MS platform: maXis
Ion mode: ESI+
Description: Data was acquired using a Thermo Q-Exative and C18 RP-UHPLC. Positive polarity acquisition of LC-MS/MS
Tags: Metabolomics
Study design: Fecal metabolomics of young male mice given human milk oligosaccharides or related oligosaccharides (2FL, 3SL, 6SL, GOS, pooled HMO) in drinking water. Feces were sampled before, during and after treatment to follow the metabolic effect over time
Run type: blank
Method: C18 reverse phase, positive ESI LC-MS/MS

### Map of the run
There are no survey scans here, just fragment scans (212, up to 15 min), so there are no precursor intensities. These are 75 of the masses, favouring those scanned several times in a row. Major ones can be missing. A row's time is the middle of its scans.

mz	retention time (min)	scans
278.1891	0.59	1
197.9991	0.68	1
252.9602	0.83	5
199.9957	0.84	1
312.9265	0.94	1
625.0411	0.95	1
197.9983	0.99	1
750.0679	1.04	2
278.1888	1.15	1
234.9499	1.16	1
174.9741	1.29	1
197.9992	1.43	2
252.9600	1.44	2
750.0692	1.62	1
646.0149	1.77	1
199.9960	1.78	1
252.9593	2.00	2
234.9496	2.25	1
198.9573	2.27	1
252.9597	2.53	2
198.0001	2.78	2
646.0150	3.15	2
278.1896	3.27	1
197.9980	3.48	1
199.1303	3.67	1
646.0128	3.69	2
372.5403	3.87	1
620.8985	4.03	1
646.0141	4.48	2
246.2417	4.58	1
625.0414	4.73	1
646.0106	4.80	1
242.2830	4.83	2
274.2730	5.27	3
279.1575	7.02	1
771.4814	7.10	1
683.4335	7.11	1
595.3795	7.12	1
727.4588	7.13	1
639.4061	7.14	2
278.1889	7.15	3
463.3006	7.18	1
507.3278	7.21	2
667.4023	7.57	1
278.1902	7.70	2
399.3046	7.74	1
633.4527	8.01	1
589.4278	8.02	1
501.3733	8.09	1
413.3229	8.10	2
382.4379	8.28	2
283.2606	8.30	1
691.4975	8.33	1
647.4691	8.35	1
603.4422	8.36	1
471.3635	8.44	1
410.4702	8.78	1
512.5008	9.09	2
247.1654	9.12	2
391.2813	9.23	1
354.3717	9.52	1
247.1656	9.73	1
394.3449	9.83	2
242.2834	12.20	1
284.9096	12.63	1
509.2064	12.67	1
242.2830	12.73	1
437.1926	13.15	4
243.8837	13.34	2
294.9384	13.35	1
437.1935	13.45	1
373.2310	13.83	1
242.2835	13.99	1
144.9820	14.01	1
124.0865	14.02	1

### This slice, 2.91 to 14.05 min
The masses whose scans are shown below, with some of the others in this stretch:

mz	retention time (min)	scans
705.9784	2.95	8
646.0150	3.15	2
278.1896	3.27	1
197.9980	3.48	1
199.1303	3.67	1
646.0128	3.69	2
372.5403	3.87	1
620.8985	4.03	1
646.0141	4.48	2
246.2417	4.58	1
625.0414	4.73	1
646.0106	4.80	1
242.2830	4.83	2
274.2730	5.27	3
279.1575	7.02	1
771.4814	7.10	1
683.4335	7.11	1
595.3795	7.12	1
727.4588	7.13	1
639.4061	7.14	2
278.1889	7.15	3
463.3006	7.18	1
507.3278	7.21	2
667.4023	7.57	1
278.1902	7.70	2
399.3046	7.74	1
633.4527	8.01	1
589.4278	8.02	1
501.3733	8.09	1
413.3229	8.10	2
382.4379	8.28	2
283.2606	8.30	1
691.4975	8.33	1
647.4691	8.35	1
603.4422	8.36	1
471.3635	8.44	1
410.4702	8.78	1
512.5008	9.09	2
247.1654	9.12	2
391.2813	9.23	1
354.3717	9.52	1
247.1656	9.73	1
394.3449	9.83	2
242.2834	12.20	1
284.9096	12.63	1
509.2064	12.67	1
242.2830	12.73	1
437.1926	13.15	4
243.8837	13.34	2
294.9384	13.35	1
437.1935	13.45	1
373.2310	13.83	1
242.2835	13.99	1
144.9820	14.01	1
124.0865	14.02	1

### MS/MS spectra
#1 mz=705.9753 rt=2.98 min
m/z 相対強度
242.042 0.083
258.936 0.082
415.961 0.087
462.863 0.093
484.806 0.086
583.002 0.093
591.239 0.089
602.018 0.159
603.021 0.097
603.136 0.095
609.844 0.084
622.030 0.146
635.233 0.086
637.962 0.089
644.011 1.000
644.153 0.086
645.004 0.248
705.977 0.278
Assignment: Best formula C19H22FNO20S2 as [M+K]+; not identified further.
Peak formulas, by exact mass:
- 705.977 precursor
- 603.021 C17H21FKO20+ loss of C2HNS2
- 602.018 C17H22FKNO17S+ loss of C2O3S

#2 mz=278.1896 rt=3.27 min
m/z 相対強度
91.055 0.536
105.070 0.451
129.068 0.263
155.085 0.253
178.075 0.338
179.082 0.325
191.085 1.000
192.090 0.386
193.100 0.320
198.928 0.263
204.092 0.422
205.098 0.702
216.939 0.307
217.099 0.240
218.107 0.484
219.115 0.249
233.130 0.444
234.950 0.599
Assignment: The ion is C20H24N+. This scan alone may not settle the call. Much of the strong signal is not assigned to this ion.

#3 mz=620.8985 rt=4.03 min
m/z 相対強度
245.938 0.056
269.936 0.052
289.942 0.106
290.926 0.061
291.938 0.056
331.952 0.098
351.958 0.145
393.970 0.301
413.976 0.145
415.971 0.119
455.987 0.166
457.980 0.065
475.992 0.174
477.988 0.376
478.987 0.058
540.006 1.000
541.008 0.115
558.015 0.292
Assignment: Likely inorganic or metal-containing ion. Estimated probability 0.80.

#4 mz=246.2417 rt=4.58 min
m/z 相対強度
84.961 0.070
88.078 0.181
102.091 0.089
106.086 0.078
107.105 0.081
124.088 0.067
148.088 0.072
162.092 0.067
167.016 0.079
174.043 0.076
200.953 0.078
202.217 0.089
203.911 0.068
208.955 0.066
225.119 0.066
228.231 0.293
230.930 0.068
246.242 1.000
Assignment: Ion formula probably C14H32NO2+.

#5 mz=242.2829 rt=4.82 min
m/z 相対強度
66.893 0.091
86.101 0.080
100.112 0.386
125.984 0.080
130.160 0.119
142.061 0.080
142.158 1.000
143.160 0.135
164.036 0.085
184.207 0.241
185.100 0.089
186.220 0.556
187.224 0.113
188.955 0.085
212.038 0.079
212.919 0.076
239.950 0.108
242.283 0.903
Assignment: The ion is C16H36N+. This scan alone may not settle the call. Estimated probability 0.97.
Peak formulas, by exact mass:
- 242.283 precursor
- 186.220 C12H28N+ loss of C4H8
- 184.207 C12H26N+ loss of C4H10
- 142.158 C9H20N+ loss of C7H16
- 130.160 C8H20N+ loss of C8H16
- 100.112 C6H14N+ loss of C10H22

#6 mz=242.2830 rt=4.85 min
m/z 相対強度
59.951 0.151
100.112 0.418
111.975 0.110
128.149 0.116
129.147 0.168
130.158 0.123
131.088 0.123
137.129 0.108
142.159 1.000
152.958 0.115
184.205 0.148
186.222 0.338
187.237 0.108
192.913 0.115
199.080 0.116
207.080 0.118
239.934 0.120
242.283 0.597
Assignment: The ion is C16H36N+. Estimated probability 0.98.
Peak formulas, by exact mass:
- 242.283 precursor
- 186.222 C12H28N+ loss of C4H8
- 184.205 C12H26N+ loss of C4H10
- 142.159 C9H20N+ loss of C7H16
- 130.158 C8H20N+ loss of C8H16
- 100.112 C6H14N+ loss of C10H22

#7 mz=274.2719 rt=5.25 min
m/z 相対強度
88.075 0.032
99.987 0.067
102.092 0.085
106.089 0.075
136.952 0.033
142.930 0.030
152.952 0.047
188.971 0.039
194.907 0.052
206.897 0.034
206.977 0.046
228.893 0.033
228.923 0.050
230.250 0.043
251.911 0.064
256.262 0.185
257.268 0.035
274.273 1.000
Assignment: The ion is C16H36NO2+. This scan alone may not settle the call.

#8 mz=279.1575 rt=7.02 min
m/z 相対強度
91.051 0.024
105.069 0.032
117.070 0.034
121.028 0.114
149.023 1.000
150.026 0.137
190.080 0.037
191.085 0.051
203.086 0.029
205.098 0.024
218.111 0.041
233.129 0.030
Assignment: C16H23O4+; most likely C16H22O4 as [M+H]+. No structure assigned. Estimated probability 0.84. Class: Benzene and substituted derivatives.
Peak formulas, by exact mass:
- 191.085 C15H11+
- 149.023 C8H5O3+ loss of C8H18O
- 121.028 C7H5O2+ loss of C9H18O2
Structure candidates for C16H22O4 [M+H]+, most likely first:
- Diisobutyl phthalate, CC(C)COC(=O)c1ccccc1C(=O)OCC(C)C: 0.10
- Dibutyl phthalate, CCCCOC(=O)c1ccccc1C(=O)OCCCC: 0.07
- Octyl hydrogen phthalate, CCCCCCCCOC(=O)c1ccccc1C(=O)O: 0.07
- not listed: 0.76

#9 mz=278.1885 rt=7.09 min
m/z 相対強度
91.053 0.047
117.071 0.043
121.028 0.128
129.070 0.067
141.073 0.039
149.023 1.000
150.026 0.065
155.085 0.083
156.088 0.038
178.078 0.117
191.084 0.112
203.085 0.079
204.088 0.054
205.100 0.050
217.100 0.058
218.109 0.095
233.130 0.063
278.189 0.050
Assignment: The ion is C20H24N+. This scan alone may not settle the call. Much of the strong signal is not assigned to this ion.

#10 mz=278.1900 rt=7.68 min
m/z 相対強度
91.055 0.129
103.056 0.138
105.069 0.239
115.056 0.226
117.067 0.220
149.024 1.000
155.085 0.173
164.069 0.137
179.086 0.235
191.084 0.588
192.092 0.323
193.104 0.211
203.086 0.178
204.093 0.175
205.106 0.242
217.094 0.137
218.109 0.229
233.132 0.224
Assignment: The ion is C20H24N+. Much of the strong signal is not assigned to this ion.

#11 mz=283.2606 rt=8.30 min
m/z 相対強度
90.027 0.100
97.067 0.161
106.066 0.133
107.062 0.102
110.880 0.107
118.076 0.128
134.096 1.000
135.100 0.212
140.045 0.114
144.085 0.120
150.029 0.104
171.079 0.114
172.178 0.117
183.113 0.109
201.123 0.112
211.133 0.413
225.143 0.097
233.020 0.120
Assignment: Ion formula probably C18H35O2+. This scan alone may not settle the call. Much of the strong signal is not assigned to this ion.

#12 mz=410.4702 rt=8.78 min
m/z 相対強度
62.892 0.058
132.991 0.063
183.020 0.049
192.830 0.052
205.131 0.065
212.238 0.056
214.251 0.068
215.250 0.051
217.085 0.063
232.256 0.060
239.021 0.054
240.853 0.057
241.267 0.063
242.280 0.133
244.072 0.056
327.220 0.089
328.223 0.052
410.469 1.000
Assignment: Ion formula probably C28H60N+. This scan alone may not settle the call.

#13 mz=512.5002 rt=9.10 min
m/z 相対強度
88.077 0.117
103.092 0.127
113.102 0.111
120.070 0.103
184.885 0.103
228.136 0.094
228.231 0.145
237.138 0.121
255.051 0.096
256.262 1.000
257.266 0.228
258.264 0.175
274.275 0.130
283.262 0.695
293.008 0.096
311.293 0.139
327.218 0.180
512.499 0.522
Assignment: Tentative formulas, best first: C32H66NO3+, score 0.21.

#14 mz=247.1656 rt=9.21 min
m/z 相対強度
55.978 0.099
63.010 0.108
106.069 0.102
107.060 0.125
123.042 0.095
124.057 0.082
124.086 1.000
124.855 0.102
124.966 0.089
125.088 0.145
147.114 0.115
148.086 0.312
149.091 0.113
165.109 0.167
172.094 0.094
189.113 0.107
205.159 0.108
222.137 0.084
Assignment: Ion formula probably C11H23N2O4+.

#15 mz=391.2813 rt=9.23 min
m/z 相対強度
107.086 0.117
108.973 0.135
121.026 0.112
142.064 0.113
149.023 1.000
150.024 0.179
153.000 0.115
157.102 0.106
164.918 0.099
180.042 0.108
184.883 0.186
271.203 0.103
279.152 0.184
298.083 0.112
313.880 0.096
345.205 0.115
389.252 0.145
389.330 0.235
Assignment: Ion formula probably C24H39O4+. This scan alone may not settle the call.

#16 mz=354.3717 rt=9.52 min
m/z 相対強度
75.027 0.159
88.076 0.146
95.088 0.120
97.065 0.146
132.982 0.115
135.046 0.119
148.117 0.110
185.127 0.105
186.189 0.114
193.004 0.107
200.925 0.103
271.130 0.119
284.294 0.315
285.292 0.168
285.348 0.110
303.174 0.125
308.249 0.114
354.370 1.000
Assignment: The ion is C23H48NO+. This scan alone may not settle the call. Much of the strong signal is not assigned to this ion.

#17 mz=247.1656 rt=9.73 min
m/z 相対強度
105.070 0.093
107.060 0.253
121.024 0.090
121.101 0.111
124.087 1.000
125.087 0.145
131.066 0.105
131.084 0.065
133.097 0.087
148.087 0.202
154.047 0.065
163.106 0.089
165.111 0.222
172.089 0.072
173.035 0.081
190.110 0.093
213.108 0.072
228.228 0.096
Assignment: The ion is C12H19N6+. This scan alone may not settle the call. Estimated probability 0.92.
Peak formulas, by exact mass:
- 190.110 C9H12N5+ loss of C3H7N
- 148.087 C8H10N3+ loss of C4H9N3
- 124.087 C6H10N3+ loss of C6H9N3
- 107.060 C6H7N2+ loss of C6H12N4
- 105.070 C8H9+ loss of C4H10N6

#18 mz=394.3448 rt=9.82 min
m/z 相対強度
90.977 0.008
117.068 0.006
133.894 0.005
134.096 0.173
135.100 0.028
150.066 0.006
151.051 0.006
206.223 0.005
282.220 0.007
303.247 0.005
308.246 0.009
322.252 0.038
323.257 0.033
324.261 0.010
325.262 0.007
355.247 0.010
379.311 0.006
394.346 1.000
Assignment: C28H44N+; most likely C28H43N as [M+H]+. No structure assigned. This scan alone may not settle the call. Estimated probability 0.92.
Peak formulas, by exact mass:
- 394.346 precursor
- 322.252 C23H32N+ loss of C5H12
- 282.220 C20H28N+ loss of C8H16
- 134.096 C9H12N+

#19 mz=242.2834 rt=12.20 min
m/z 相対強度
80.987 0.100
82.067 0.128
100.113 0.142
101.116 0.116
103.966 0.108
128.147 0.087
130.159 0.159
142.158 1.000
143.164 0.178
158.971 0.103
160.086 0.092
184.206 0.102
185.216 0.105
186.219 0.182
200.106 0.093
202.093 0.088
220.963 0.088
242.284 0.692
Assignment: The ion is C16H36N+. Estimated probability 0.99.
Peak formulas, by exact mass:
- 242.284 precursor
- 184.206 C12H26N+ loss of C4H10
- 142.158 C9H20N+ loss of C7H16
- 130.159 C8H20N+ loss of C8H16
- 100.113 C6H14N+ loss of C10H22

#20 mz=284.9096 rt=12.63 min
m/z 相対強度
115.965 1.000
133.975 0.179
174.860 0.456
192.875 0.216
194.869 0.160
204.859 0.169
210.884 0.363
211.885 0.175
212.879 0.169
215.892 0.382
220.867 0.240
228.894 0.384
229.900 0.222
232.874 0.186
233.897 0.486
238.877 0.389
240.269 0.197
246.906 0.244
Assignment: Likely inorganic or metal-containing ion. This scan alone may not settle the call. Estimated probability 0.74.

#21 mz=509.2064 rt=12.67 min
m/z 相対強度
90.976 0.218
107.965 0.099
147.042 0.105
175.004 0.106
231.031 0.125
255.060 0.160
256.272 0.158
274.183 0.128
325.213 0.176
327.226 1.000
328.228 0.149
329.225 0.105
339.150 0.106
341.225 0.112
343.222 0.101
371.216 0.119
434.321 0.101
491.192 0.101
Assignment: Tentative formulas, best first: C23H33N4O7S+, score 0.09.

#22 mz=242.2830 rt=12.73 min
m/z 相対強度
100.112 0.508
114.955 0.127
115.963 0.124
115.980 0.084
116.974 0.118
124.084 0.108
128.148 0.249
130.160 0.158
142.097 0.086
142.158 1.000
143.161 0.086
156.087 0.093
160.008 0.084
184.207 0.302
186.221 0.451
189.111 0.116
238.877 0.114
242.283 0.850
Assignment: [M]+ of C16H36N; probably Tetrabutylammonium, CCCC[N+](CCCC)(CCCC)CCCC or a near isomer. Estimated probability 0.86. Class: Organonitrogen compounds. This scan alone may not settle the call.
Peak formulas, by exact mass:
- 242.283 precursor
- 186.221 C12H28N+ loss of C4H8
- 184.207 C12H26N+ loss of C4H10
- 142.158 C9H20N+ loss of C7H16
- 130.160 C8H20N+ loss of C8H16
- 100.112 C6H14N+ loss of C10H22
Structure candidates for C16H36N [M]+, most likely first:
- Tetrabutylammonium, CCCC[N+](CCCC)(CCCC)CCCC: 0.38
- butyl-ethyl-dipentylazanium, CCCCC[N+](CC)(CCCC)CCCCC: 0.04
- not listed: 0.58

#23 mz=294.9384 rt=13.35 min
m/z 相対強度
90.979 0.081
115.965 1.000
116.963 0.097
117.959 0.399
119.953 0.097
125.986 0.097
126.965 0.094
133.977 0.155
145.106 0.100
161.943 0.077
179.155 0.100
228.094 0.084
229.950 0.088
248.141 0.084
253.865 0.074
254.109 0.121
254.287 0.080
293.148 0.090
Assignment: Unknown.

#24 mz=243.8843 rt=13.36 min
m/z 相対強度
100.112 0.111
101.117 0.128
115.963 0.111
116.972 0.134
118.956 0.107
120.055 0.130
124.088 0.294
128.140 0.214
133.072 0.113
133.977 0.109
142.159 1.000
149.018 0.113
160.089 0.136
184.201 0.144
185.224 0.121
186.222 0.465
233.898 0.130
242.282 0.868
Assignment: Unassigned.

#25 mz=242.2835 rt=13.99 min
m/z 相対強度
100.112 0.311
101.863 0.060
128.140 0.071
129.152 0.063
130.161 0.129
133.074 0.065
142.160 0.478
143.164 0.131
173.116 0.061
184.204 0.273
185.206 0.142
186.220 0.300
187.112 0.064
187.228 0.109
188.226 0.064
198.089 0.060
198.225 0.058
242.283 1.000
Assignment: The ion is C16H36N+. This scan alone may not settle the call.

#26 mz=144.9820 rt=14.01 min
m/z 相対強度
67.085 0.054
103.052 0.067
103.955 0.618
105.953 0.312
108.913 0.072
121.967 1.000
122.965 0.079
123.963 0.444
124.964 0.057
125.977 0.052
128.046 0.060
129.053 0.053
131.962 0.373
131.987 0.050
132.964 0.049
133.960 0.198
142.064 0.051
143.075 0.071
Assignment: Likely inorganic or metal-containing ion. Estimated probability 0.80.

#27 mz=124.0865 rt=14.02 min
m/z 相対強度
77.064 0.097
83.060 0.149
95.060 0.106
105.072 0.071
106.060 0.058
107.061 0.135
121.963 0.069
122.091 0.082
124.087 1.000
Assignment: The ion is C6H10N3+. Estimated probability 0.97.
Peak formulas, by exact mass:
- 124.087 precursor
- 107.061 C6H7N2+ loss of NH3
- 95.060 C5H7N2+ loss of CH3N
- 83.060 C4H7N2+ loss of C2H3N

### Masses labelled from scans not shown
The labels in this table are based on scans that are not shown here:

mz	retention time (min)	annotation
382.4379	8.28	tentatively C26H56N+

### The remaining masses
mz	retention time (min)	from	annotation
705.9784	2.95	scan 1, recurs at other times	probably C19H22FNO20S2 [M+K]+ (perhaps background, or a peak's tail)
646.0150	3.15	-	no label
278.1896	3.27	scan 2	probably C20H24N+ (the spectrum may be mixed)
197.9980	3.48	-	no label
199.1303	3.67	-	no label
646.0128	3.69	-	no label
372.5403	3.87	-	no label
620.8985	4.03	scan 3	probably an inorganic or metal-containing ion
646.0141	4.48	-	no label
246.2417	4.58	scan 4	tentatively C14H32NO2+
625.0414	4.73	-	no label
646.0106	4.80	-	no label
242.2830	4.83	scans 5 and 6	probably C16H36N+
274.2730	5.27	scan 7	probably C16H36NO2+
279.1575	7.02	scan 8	probably C16H22O4 [M+H]+
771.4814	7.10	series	probably an ethoxylated polymer, in a series with steps of C2H4O
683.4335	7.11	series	probably an ethoxylated polymer, in a series with steps of C2H4O
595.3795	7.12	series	probably an ethoxylated polymer, in a series with steps of C2H4O
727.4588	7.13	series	probably an ethoxylated polymer, in a series with steps of C2H4O
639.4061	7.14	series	probably an ethoxylated polymer, in a series with steps of C2H4O
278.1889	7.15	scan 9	probably C20H24N+ (the spectrum may be mixed)
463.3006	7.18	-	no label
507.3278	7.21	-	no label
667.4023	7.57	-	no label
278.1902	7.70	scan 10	probably C20H24N+ (the spectrum may be mixed)
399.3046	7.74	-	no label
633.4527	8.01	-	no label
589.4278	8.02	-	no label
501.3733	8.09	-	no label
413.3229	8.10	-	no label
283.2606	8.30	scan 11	tentatively C18H35O2+ (the spectrum may be mixed)
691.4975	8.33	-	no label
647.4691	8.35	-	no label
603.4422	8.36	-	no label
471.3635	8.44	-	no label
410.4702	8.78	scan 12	tentatively C28H60N+
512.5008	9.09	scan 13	no label
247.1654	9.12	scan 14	tentatively C11H23N2O4+
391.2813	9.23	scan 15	tentatively C24H39O4+
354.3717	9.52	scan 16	probably C23H48NO+ (the spectrum may be mixed)
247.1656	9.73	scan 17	probably C12H19N6+
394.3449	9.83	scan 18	probably C28H43N [M+H]+
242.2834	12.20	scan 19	C16H36N+
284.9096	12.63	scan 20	probably an inorganic or metal-containing ion
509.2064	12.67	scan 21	no label
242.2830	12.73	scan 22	likely Tetrabutylammonium or an isomer, C16H36N [M]+, usually a lab contaminant
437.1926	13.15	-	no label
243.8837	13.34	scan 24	no label
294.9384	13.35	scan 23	no label
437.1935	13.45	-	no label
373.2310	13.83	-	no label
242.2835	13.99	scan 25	probably C16H36N+
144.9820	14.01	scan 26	probably an inorganic or metal-containing ion
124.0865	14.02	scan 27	C6H10N3+